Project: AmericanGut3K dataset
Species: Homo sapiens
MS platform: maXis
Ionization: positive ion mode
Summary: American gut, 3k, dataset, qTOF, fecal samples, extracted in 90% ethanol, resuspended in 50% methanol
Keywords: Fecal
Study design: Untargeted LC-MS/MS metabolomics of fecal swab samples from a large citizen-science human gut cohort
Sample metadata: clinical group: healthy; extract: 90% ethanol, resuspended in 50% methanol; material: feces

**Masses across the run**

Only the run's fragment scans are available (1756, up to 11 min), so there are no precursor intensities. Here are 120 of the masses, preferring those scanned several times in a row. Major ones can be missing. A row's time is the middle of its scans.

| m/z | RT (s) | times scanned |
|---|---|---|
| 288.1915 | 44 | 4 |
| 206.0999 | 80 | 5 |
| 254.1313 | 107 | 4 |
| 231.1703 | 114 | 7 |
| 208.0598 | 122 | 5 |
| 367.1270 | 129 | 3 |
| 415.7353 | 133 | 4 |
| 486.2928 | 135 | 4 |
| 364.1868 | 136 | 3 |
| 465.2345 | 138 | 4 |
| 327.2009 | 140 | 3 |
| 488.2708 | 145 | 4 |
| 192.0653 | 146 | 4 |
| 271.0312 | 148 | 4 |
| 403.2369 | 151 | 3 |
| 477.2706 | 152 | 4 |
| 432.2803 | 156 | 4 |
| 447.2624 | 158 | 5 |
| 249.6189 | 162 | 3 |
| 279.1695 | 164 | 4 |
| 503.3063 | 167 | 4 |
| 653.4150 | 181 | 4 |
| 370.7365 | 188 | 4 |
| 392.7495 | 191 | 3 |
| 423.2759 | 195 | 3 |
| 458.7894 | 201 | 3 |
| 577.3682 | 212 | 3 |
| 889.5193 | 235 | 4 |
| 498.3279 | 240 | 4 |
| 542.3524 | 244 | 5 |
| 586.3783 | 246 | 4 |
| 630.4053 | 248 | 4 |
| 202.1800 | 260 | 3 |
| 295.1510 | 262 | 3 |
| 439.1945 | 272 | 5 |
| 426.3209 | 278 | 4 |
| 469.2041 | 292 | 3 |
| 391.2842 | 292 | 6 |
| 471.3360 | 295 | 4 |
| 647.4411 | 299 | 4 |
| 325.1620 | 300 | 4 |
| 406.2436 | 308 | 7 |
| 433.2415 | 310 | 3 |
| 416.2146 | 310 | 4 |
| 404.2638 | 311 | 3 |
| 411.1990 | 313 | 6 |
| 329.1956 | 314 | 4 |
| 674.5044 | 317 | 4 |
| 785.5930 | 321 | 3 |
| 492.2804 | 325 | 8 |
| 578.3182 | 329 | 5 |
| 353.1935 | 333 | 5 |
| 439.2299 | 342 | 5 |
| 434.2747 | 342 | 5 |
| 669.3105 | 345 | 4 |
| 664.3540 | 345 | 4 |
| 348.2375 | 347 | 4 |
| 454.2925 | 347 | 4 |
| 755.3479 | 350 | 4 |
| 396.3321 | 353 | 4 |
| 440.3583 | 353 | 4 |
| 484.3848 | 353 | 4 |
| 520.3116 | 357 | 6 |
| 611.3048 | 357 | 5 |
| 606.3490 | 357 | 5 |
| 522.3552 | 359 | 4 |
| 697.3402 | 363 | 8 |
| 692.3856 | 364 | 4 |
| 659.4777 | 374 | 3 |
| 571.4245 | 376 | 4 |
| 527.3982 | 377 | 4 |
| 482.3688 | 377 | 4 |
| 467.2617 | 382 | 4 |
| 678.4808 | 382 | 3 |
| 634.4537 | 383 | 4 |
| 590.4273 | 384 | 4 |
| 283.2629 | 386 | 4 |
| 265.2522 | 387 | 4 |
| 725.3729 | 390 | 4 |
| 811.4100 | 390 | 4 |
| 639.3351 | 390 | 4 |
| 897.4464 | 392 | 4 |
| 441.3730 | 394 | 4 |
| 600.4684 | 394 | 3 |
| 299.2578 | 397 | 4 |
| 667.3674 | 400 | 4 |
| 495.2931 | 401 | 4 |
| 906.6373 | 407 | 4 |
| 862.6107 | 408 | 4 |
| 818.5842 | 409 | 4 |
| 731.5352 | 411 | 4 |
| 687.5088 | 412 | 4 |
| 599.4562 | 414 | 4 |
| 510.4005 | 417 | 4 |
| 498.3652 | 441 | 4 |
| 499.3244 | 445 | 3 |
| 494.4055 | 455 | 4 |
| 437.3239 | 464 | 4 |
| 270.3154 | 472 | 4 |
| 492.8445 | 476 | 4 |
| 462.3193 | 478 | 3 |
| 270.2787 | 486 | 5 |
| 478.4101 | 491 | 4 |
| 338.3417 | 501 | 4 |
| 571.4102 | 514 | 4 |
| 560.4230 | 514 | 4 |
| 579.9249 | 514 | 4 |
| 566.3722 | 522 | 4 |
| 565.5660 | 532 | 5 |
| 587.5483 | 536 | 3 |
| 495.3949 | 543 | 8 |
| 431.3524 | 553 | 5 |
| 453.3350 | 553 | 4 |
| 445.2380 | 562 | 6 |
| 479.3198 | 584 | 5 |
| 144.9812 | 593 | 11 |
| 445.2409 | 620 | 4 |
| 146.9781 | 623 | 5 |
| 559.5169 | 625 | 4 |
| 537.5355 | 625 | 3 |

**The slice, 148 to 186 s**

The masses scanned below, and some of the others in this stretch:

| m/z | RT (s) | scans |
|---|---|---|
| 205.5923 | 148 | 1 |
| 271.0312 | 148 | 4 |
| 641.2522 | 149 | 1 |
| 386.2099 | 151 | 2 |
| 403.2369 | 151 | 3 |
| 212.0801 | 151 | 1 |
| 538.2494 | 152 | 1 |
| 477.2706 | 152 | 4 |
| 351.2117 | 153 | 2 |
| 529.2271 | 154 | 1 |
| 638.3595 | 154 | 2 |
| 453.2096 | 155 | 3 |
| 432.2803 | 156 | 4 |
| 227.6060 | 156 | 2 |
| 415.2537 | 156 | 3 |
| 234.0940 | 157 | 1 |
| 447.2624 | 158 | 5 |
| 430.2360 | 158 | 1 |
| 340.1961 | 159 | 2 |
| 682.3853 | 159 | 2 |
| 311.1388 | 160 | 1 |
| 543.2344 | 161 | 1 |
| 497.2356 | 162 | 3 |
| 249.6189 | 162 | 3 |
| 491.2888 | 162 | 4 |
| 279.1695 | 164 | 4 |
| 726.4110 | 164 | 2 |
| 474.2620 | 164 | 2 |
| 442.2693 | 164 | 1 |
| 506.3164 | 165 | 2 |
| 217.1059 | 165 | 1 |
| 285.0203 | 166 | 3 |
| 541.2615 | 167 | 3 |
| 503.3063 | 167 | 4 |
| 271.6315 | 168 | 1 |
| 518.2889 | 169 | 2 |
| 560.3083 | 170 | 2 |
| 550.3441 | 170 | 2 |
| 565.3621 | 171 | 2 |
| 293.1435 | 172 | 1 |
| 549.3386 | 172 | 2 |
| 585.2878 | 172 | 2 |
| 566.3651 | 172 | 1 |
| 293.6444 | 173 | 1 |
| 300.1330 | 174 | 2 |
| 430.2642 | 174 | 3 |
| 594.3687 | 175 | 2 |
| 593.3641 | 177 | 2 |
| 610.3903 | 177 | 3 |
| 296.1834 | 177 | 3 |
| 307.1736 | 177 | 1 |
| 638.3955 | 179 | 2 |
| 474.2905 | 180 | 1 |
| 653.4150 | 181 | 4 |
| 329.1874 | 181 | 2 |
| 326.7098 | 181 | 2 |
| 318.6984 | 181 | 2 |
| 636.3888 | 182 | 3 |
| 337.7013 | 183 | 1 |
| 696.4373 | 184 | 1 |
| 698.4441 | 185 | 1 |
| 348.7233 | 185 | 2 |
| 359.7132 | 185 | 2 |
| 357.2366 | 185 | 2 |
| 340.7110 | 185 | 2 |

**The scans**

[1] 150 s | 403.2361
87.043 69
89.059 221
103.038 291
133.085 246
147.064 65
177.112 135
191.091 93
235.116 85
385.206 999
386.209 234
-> Likely magnesium adduct ion: MgC14H36N4O6Na+. (p = 0.73)

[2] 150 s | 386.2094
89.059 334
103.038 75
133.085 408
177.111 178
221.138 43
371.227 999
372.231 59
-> Likely magnesium adduct ion: MgC13H34N2O9+. A better scan would help confirm this. (p = 0.65)

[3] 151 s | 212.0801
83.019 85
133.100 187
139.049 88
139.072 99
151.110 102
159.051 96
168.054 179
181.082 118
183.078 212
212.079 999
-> Low-mass fragments fit 133.100 C10H13+. Formula: undetermined. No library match.

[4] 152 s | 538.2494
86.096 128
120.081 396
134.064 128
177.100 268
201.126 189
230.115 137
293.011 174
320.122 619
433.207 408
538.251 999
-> Low-mass fragments fit 120.081 C8H10N+, 86.096 C5H12N+. Often a marker: 120.081 (phenylalanine immonium), 86.096 (leucine or isoleucine immonium); isomers are possible. Formula: undetermined. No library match.

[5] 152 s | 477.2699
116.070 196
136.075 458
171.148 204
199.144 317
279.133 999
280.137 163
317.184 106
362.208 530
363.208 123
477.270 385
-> Likely formula C24H36N4O6 ([M+H]+, ion C24H37N4O6+). (p = 1.00).
Assigned peaks: 477.270 C24H37N4O6+ precursor | 363.208 C23H27N2O2+ | 317.184 C18H25N2O3+ | 279.133 C14H19N2O4+ | 199.144 C10H19N2O2+ | 136.075 C8H10NO+ | 116.070 C5H10NO2+

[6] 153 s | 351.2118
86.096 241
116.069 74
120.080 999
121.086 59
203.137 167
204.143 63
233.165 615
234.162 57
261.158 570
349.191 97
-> Low-mass fragments fit 120.080 C8H10N+, 86.096 C5H12N+. Often a marker: 120.080 (phenylalanine immonium), 86.096 (leucine or isoleucine immonium); isomers are possible. Formula candidates: C15H31N2O7+, score 0.22. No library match.

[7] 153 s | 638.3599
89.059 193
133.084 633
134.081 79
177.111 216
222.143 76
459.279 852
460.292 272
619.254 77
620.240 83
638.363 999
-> Low-mass fragments fit 134.081 C5H12NO3+, 89.059 C4H9O2+. Often a marker: 89.059 (polyethylene glycol unit); isomers are possible. Formula: undetermined. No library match.

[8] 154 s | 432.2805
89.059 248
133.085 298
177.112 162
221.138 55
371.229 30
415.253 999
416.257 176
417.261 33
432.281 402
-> Likely Nonaethylene glycol, OCCOCCOCCOCCOCCOCCOCCOCCOCCO (C18H38O10, [M+NH4]+). (p = 0.87).
Chance of each structure for C18H38O10 [M+NH4]+: 87% Nonaethylene glycol, OCCOCCOCCOCCOCCOCCOCCOCCOCCO | 13% other
Assigned peaks: 432.281 C18H42NO10+ precursor | 415.253 C18H39O10+ (loss of NH3) | 221.138 C10H21O5+ from *CCOCCOCCOCCOCCO | 133.085 C6H13O3+ from *CCOCCOCCO | 89.059 C4H9O2+ from *CCOCCO

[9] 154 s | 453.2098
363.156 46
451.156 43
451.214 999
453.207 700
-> Comes out with scan 8, and the two masses fit one molecule, C18H38O10, as [M+NH4]+ there and [M+K]+ here. So this ion is probably C18H38KO10+.

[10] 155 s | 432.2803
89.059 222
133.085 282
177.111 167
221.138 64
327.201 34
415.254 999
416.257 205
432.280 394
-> Likely Nonaethylene glycol, OCCOCCOCCOCCOCCOCCOCCOCCOCCO (C18H38O10, [M+NH4]+). (p = 0.87).
Chance of each structure for C18H38O10 [M+NH4]+: 87% Nonaethylene glycol, OCCOCCOCCOCCOCCOCCOCCOCCOCCO | 13% other
Assigned peaks: 432.280 C18H42NO10+ precursor | 415.254 C18H39O10+ (loss of NH3) | 221.138 C10H21O5+ from *CCOCCOCCOCCOCCO | 133.085 C6H13O3+ from *CCOCCOCCO | 89.059 C4H9O2+ from *CCOCCO

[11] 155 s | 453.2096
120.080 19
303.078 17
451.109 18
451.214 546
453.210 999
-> Appears at about the same time as scan 8, and the two masses fit one molecule, C18H38O10, as [M+NH4]+ there and [M+K]+ here. So this ion is probably C18H38KO10+.

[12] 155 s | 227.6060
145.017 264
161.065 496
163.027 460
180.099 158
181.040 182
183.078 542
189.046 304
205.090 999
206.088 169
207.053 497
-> Formula: undetermined. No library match.

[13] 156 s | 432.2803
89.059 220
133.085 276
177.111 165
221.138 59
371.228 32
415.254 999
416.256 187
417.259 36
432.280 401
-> Likely Nonaethylene glycol, OCCOCCOCCOCCOCCOCCOCCOCCOCCO (C18H38O10, [M+NH4]+). (p = 0.87). Likely class: Organooxygen compounds.
Chance of each structure for C18H38O10 [M+NH4]+: 87% Nonaethylene glycol, OCCOCCOCCOCCOCCOCCOCCOCCOCCO | 13% other
Assigned peaks: 432.280 C18H42NO10+ precursor | 415.254 C18H39O10+ (loss of NH3) | 221.138 C10H21O5+ from *CCOCCOCCOCCOCCO | 133.085 C6H13O3+ from *CCOCCOCCO | 89.059 C4H9O2+ from *CCOCCO

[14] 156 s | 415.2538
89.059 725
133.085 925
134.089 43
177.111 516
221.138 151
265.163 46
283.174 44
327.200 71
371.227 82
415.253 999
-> Appears at about the same time as scan 8, and together they fit one molecule, C18H38O10, as [M+NH4]+ there and [M+H]+ here. [M+H]+ of Nonaethylene glycol (C18H38O10); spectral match. OCCOCCOCCOCCOCCOCCOCCOCCOCCO.
Assigned peaks: 415.253 C18H39O10+ precursor | 371.227 C16H35O9+ (loss of C2H4O) | 327.200 C14H31O8+ from *OCCOCCOCCOCCOCCOCCOCCO | 283.174 C12H27O7+ from *OCCOCCOCCOCCOCCOCCO | 265.163 C12H25O6+ from *CCOCCOCCOCCOCCOCCO | 221.138 C10H21O5+ from *CCOCCOCCOCCOCCO | 133.085 C6H13O3+ from *CCOCCOCCO | 89.059 C4H9O2+ from *CCOCCO

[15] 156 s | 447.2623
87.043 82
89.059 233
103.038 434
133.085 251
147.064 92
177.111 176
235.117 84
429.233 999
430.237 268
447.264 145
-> Low-mass fragments fit 103.038 C4H7O3+, 89.059 C4H9O2+. Often a marker: 89.059 (polyethylene glycol unit); isomers are possible. Formula: undetermined. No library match.

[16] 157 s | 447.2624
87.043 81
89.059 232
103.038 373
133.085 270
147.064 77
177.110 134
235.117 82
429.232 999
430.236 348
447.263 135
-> Low-mass fragments fit 103.038 C4H7O3+, 89.059 C4H9O2+, 87.043 C4H7O2+. Often a marker: 89.059 (polyethylene glycol unit); isomers are possible. Formula: undetermined. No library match.

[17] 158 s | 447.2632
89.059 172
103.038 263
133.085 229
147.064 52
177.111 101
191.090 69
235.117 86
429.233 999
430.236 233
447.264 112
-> Low-mass fragments fit 103.038 C4H7O3+, 89.059 C4H9O2+. Often a marker: 89.059 (polyethylene glycol unit); isomers are possible. Formula: undetermined. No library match.

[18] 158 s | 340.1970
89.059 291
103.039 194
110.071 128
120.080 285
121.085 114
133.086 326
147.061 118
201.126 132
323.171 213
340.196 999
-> Best ion formula, uncertain: C14H30NO8+. A better scan would help confirm this.

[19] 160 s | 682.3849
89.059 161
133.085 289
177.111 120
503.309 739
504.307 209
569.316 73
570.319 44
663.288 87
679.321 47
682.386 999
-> Composition C28H60NO17+; not identified further. (p = 0.95).
Assigned peaks: 682.386 C28H60NO17+ precursor | 569.316 C26H49O13+ | 503.309 C25H45NO9+• | 133.085 C6H13O3+ | 89.059 C4H9O2+

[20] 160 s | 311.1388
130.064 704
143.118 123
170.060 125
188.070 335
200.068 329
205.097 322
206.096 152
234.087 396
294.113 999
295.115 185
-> Composition C18H19N2O3+; not identified further. (p = 0.99).
Assigned peaks: 294.113 C18H16NO3+ (loss of NH3) | 206.096 C15H12N+ | 205.097 C11H13N2O2+ | 188.070 C11H10NO2+ | 170.060 C11H8NO+ | 130.064 C9H8N+

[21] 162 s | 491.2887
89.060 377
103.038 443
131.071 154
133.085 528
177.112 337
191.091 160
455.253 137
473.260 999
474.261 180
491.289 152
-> Best ion formula, uncertain: C28H44O5P+. The call may need more than this one scan.

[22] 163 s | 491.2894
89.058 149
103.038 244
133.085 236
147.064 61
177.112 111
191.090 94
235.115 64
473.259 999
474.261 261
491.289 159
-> Best ion formula, uncertain: C28H44O5P+. The call may need more than this one scan.

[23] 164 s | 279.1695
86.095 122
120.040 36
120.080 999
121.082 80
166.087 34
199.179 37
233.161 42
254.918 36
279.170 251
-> [M+H]+ of C15H22N2O3; a weak lead is H-Leu-Phe-OH, CC(C)CC(N)C(=O)NC(Cc1ccccc1)C(=O)O or something close to it. (p = 0.54). Likely class: Carboxylic acids and derivatives. A better scan would help confirm this.
Chance of each structure for C15H22N2O3 [M+H]+: 19% H-Leu-Phe-OH, CC(C)CC(N)C(=O)NC(Cc1ccccc1)C(=O)O | 6% H-Ile-Phe, CCC(C)C(N)C(=O)NC(Cc1ccccc1)C(=O)O | 75% other
Assigned peaks: 279.170 C15H23N2O3+ precursor | 120.080 C8H10N+

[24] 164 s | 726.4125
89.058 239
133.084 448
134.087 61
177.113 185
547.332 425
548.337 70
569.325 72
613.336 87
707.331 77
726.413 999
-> Composition C30H64NO18+; not identified further. A better scan would help confirm this.

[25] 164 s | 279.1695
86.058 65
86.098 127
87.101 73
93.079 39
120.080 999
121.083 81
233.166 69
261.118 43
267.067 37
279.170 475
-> Likely formula C15H22N2O3 ([M+H]+, ion C15H23N2O3+). A better scan would help confirm this. (p = 0.78).
Assigned peaks: 279.170 C15H23N2O3+ precursor | 233.166 C14H21N2O+ (loss of CH2O2) | 120.080 C8H10N+

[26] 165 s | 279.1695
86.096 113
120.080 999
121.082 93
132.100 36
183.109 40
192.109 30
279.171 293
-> Likely formula C15H22N2O3 ([M+H]+, ion C15H23N2O3+). A better scan would help confirm this. (p = 0.78).
Assigned peaks: 279.171 C15H23N2O3+ precursor | 120.080 C8H10N+ | 86.096 C5H12N+

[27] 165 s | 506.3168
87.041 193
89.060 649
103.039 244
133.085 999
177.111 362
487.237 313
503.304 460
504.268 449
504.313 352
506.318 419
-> Composition C21H48NO12+; not identified further. A better scan would help confirm this.

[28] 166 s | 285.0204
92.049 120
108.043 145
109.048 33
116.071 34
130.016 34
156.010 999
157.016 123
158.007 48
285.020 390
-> Likely Sulfachloropyridazine, Nc1ccc(S(=O)(=O)Nc2ccc(Cl)nn2)cc1 (C10H9ClN4O2S, [M+H]+). (p = 0.89).
Chance of each structure for C10H9ClN4O2S [M+H]+: 89% Sulfachloropyridazine, Nc1ccc(S(=O)(=O)Nc2ccc(Cl)nn2)cc1 | 4% Sulfaclozine, Nc1ccc(S(=O)(=O)Nc2cncc(Cl)n2)cc1 | 7% other
Assigned peaks: 285.020 C10H10ClN4O2S+ precursor | 156.010 C6H6NO2S+ from *S(=O)(=O)c1ccc(N)cc1 | 108.043 C4H4N4+• | 92.049 C6H6N+ from *c1ccc(N)cc1

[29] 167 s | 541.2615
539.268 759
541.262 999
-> Best ion formula, uncertain: C22H46KO12+. This ion alone may not settle the call.

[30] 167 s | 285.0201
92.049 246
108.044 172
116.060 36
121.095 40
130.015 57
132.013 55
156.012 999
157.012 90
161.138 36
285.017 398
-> Likely Sulfachloropyridazine, Nc1ccc(S(=O)(=O)Nc2ccc(Cl)nn2)cc1 (C10H9ClN4O2S, [M+H]+). (p = 0.87).
Chance of each structure for C10H9ClN4O2S [M+H]+: 87% Sulfachloropyridazine, Nc1ccc(S(=O)(=O)Nc2ccc(Cl)nn2)cc1 | 4% Sulfaclozine, Nc1ccc(S(=O)(=O)Nc2cncc(Cl)n2)cc1 | 9% other
Assigned peaks: 285.017 C10H10ClN4O2S+ precursor | 156.012 C6H6NO2S+ from *S(=O)(=O)c1ccc(N)cc1 | 108.044 C6H6NO+ | 92.049 C6H6N+ from *c1ccc(N)cc1

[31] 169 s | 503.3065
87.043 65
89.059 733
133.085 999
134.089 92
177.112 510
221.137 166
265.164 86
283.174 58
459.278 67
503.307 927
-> Neutral formula C22H46O12 ([M+H]+); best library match undecaethylene glycol, SMILES OCCOCCOCCOCCOCCOCCOCCOCCOCCOCCOCCO. Stereochemistry is not determined.
Assigned peaks: 503.307 C22H47O12+ precursor | 283.174 C12H27O7+ from *OCCOCCOCCOCCOCCOCCO | 265.164 C12H25O6+ from *CCOCCOCCOCCOCCOCCO | 221.137 C10H21O5+ from *CCOCCOCCOCCOCCO | 133.085 C6H13O3+ from *CCOCCOCCO | 89.059 C4H9O2+ from *CCOCCO

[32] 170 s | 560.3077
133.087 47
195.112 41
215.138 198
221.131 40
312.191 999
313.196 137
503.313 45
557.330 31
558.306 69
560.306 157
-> Likely formula C28H41N5O7 ([M+H]+, ion C28H42N5O7+). (p = 0.92).
Chance of each structure for C28H41N5O7 [M+H]+: 22% CC(C)C(NC(=O)C1CCCN1C(=O)C1CCCN1C(=O)C(NC(=O)C(N)Cc1ccccc1)C(C)O)C(=O)O (in silico) | 78% other
Assigned peaks: 560.306 C28H42N5O7+ precursor | 312.191 C15H26N3O4+ | 215.138 C10H19N2O3+ | 195.112 C10H15N2O2+

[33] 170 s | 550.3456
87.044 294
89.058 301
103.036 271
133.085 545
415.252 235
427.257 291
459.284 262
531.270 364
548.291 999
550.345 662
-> Best ion formula, uncertain: C23H52NO13+.

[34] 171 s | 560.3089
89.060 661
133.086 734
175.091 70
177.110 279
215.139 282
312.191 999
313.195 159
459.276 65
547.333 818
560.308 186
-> Likely formula C28H41N5O7 ([M+H]+, ion C28H42N5O7+). (p = 0.92). Likely class: Polypeptides. A better scan would help confirm this.
Chance of each structure for C28H41N5O7 [M+H]+: 19% CC(C)C(NC(=O)C1CCCN1C(=O)C1CCCN1C(=O)C(NC(=O)C(N)Cc1ccccc1)C(C)O)C(=O)O (in silico) | 81% other
Assigned peaks: 560.308 C28H42N5O7+ precursor | 312.191 C15H26N3O4+ | 215.139 C10H19N2O3+

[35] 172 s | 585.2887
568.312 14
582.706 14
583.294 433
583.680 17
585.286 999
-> Best ion formula, uncertain: C24H50KO13+. A better scan would help confirm this.

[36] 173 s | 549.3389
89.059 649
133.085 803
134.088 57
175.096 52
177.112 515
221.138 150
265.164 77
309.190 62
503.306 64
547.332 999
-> Low-mass fragments fit 89.059 C4H9O2+. Often a marker: 89.059 (polyethylene glycol unit); isomers are possible. Formula: undetermined. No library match.

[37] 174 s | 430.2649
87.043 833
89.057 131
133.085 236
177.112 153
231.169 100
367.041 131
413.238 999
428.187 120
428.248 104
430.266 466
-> Best ion formula, uncertain: C18H40NO10+. This ion alone may not settle the call. (p = 0.71).
Assigned peaks: 430.266 C18H40NO10+ precursor | 413.238 C18H37O10+ (loss of NH3) | 133.085 C6H13O3+ | 87.043 C4H7O2+

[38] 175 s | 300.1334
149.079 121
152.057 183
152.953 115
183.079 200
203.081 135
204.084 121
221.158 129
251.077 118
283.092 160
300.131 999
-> Best ion formula, uncertain: C16H18N3O3+. A better scan would help confirm this.

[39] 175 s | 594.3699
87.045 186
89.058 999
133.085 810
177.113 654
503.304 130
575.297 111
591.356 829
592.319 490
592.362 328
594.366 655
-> Best ion formula, uncertain: C25H56NO14+. A better scan would help confirm this.

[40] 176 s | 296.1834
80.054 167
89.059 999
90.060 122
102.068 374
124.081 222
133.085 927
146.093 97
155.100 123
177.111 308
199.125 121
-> Best ion formula, uncertain: C16H26NO4+. A better scan would help confirm this. (p = 0.72)

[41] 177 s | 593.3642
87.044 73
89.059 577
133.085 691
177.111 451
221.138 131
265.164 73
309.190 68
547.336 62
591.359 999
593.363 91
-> Low-mass fragments fit 89.059 C4H9O2+, 87.044 C4H7O2+. Often a marker: 89.059 (polyethylene glycol unit); isomers are possible. Formula: undetermined. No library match.

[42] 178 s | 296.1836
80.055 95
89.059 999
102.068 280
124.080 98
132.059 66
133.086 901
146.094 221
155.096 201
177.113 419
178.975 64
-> Best ion formula, uncertain: C16H26NO4+. A better scan would help confirm this. (p = 0.71)

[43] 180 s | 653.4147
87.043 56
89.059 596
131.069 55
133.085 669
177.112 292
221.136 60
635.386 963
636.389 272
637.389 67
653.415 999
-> Low-mass fragments fit 89.059 C4H9O2+, 87.043 C4H7O2+. Often a marker: 89.059 (polyethylene glycol unit); isomers are possible. Formula: undetermined. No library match.

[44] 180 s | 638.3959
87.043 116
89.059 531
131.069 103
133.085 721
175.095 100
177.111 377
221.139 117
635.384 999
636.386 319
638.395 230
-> Likely formula C27H56O15 ([M+NH4]+, ion C27H60NO15+). (p = 0.89). Likely class: Organooxygen compounds.
Chance of each structure for C27H56O15 [M+NH4]+: 6% OCCOCCOCCOCCOCCOCCOCCOCCOCCOCCOCCOCCOCCOCO (in silico) | 5% OCCOCCOCCOCCOCCOCCOCCOCCOCCOCCOCCOCCOCC(O)CO (in silico) | 89% other
Assigned peaks: 638.395 C27H60NO15+ precursor | 221.139 C10H21O5+ | 133.085 C6H13O3+ | 89.059 C4H9O2+ | 87.043 C4H7O2+

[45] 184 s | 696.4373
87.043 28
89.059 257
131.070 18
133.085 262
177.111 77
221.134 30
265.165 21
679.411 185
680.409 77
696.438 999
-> Composition C30H66NO16+; not identified further. (p = 0.99).
Assigned peaks: 696.438 C30H66NO16+ precursor | 680.409 C29H62NO16+ (loss of CH4) | 679.411 C30H63O16+ (loss of NH3) | 265.165 C12H25O6+ | 133.085 C6H13O3+ | 131.070 C6H11O3+ | 89.059 C4H9O2+

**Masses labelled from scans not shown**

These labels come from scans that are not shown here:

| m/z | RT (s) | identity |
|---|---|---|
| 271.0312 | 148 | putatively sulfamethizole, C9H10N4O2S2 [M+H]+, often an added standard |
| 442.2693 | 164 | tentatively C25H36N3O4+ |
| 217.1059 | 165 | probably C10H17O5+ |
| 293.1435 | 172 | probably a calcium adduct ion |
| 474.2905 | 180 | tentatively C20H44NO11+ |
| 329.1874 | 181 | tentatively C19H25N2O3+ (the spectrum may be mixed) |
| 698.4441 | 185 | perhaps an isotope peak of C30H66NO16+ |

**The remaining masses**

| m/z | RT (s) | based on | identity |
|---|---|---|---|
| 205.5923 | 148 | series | probably a PEG-type polymer or detergent, one of a series with steps of C2H4O |
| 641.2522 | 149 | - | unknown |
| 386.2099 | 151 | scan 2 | probably a magnesium adduct ion, in a PEG-type series, so probably a contaminant |
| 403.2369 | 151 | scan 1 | probably a magnesium adduct ion |
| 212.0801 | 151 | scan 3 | unknown |
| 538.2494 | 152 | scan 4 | unknown |
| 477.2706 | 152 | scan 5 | probably C24H36N4O6 [M+H]+ |
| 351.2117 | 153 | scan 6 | unknown |
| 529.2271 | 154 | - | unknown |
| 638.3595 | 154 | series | probably a PEG-type polymer or detergent, one of a series with steps of C2H4O |
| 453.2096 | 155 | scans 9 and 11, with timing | probably [M+K]+ of the molecule that gives 415.2537 (putatively Nonaethylene glycol), usually a lab contaminant |
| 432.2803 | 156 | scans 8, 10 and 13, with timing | probably [M+NH4]+ of the molecule that gives 415.2537 (putatively Nonaethylene glycol), usually a lab contaminant |
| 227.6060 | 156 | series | probably a PEG-type polymer or detergent, one of a series with steps of C2H4O |
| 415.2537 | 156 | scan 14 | putatively Nonaethylene glycol, C18H38O10 [M+H]+, usually a lab contaminant |
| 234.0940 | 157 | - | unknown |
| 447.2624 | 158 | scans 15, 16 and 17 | unknown |
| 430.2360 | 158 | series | probably a PEG-type polymer or detergent, one of a series with steps of C2H4O |
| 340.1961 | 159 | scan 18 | tentatively C14H30NO8+ |
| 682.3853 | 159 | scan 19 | C28H60NO17+, in a PEG-type series, so probably a contaminant |
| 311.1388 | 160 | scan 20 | C18H19N2O3+ |
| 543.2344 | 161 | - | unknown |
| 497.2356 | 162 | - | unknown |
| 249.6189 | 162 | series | probably a PEG-type polymer or detergent, one of a series with steps of C2H4O |
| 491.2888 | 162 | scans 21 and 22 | tentatively C28H44O5P+ |
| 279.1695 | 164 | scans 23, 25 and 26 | tentatively H-Leu-Phe-OH or an isomer, C15H22N2O3 [M+H]+ |
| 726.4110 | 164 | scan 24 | probably C30H64NO18+, in a PEG-type series, so probably a contaminant |
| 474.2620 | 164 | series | probably a PEG-type polymer or detergent, one of a series with steps of C2H4O |
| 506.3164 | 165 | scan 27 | probably C21H48NO12+ |
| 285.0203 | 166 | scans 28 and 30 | likely Sulfachloropyridazine, C10H9ClN4O2S [M+H]+, often an added standard |
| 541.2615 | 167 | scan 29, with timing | probably [M+K]+ of the molecule that gives 503.3063 (putatively undecaethylene glycol), usually a lab contaminant |
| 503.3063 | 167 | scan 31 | putatively undecaethylene glycol, C22H46O12 [M+H]+, usually a lab contaminant |
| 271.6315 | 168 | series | probably a PEG-type polymer or detergent, one of a series with steps of C2H4O |
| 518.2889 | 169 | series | probably a PEG-type polymer or detergent, one of a series with steps of C2H4O |
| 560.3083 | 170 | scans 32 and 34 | probably C28H41N5O7 [M+H]+ |
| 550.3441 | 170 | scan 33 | tentatively C23H52NO13+ |
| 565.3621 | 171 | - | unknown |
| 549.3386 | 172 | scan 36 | unknown |
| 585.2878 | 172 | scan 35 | tentatively C24H50KO13+ |
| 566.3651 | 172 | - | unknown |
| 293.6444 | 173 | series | probably a PEG-type polymer or detergent, one of a series with steps of C2H4O |
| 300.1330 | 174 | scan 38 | tentatively C16H18N3O3+ |
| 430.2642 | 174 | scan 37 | tentatively C18H40NO10+ |
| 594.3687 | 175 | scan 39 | tentatively C25H56NO14+ |
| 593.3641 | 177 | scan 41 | unknown |
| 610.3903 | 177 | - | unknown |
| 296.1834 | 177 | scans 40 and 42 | tentatively C16H26NO4+ |
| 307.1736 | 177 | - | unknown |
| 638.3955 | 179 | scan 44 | probably C27H56O15 [M+NH4]+ |
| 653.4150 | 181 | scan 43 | unknown |
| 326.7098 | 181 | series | probably a PEG-type polymer or detergent, one of a series with steps of C2H4O |
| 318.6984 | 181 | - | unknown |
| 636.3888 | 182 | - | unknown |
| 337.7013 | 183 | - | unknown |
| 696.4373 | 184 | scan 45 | C30H66NO16+ |
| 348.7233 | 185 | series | probably a PEG-type polymer or detergent, one of a series with steps of C2H4O |
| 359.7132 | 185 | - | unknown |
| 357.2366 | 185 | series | probably a PEG-type polymer or detergent, one of a series with steps of C2H4O |
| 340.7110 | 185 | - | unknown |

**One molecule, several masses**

- At 156 s, 3 masses probably come from one molecule, putatively Nonaethylene glycol (C18H38O10), usually a lab contaminant: 415.2537 [M+H]+, 432.2803 [M+NH4]+ and 453.2096 [M+K]+.
- At 167 s, 2 masses probably come from one molecule, putatively undecaethylene glycol (C22H46O12), usually a lab contaminant: 503.3063 [M+H]+ and 541.2615 [M+K]+.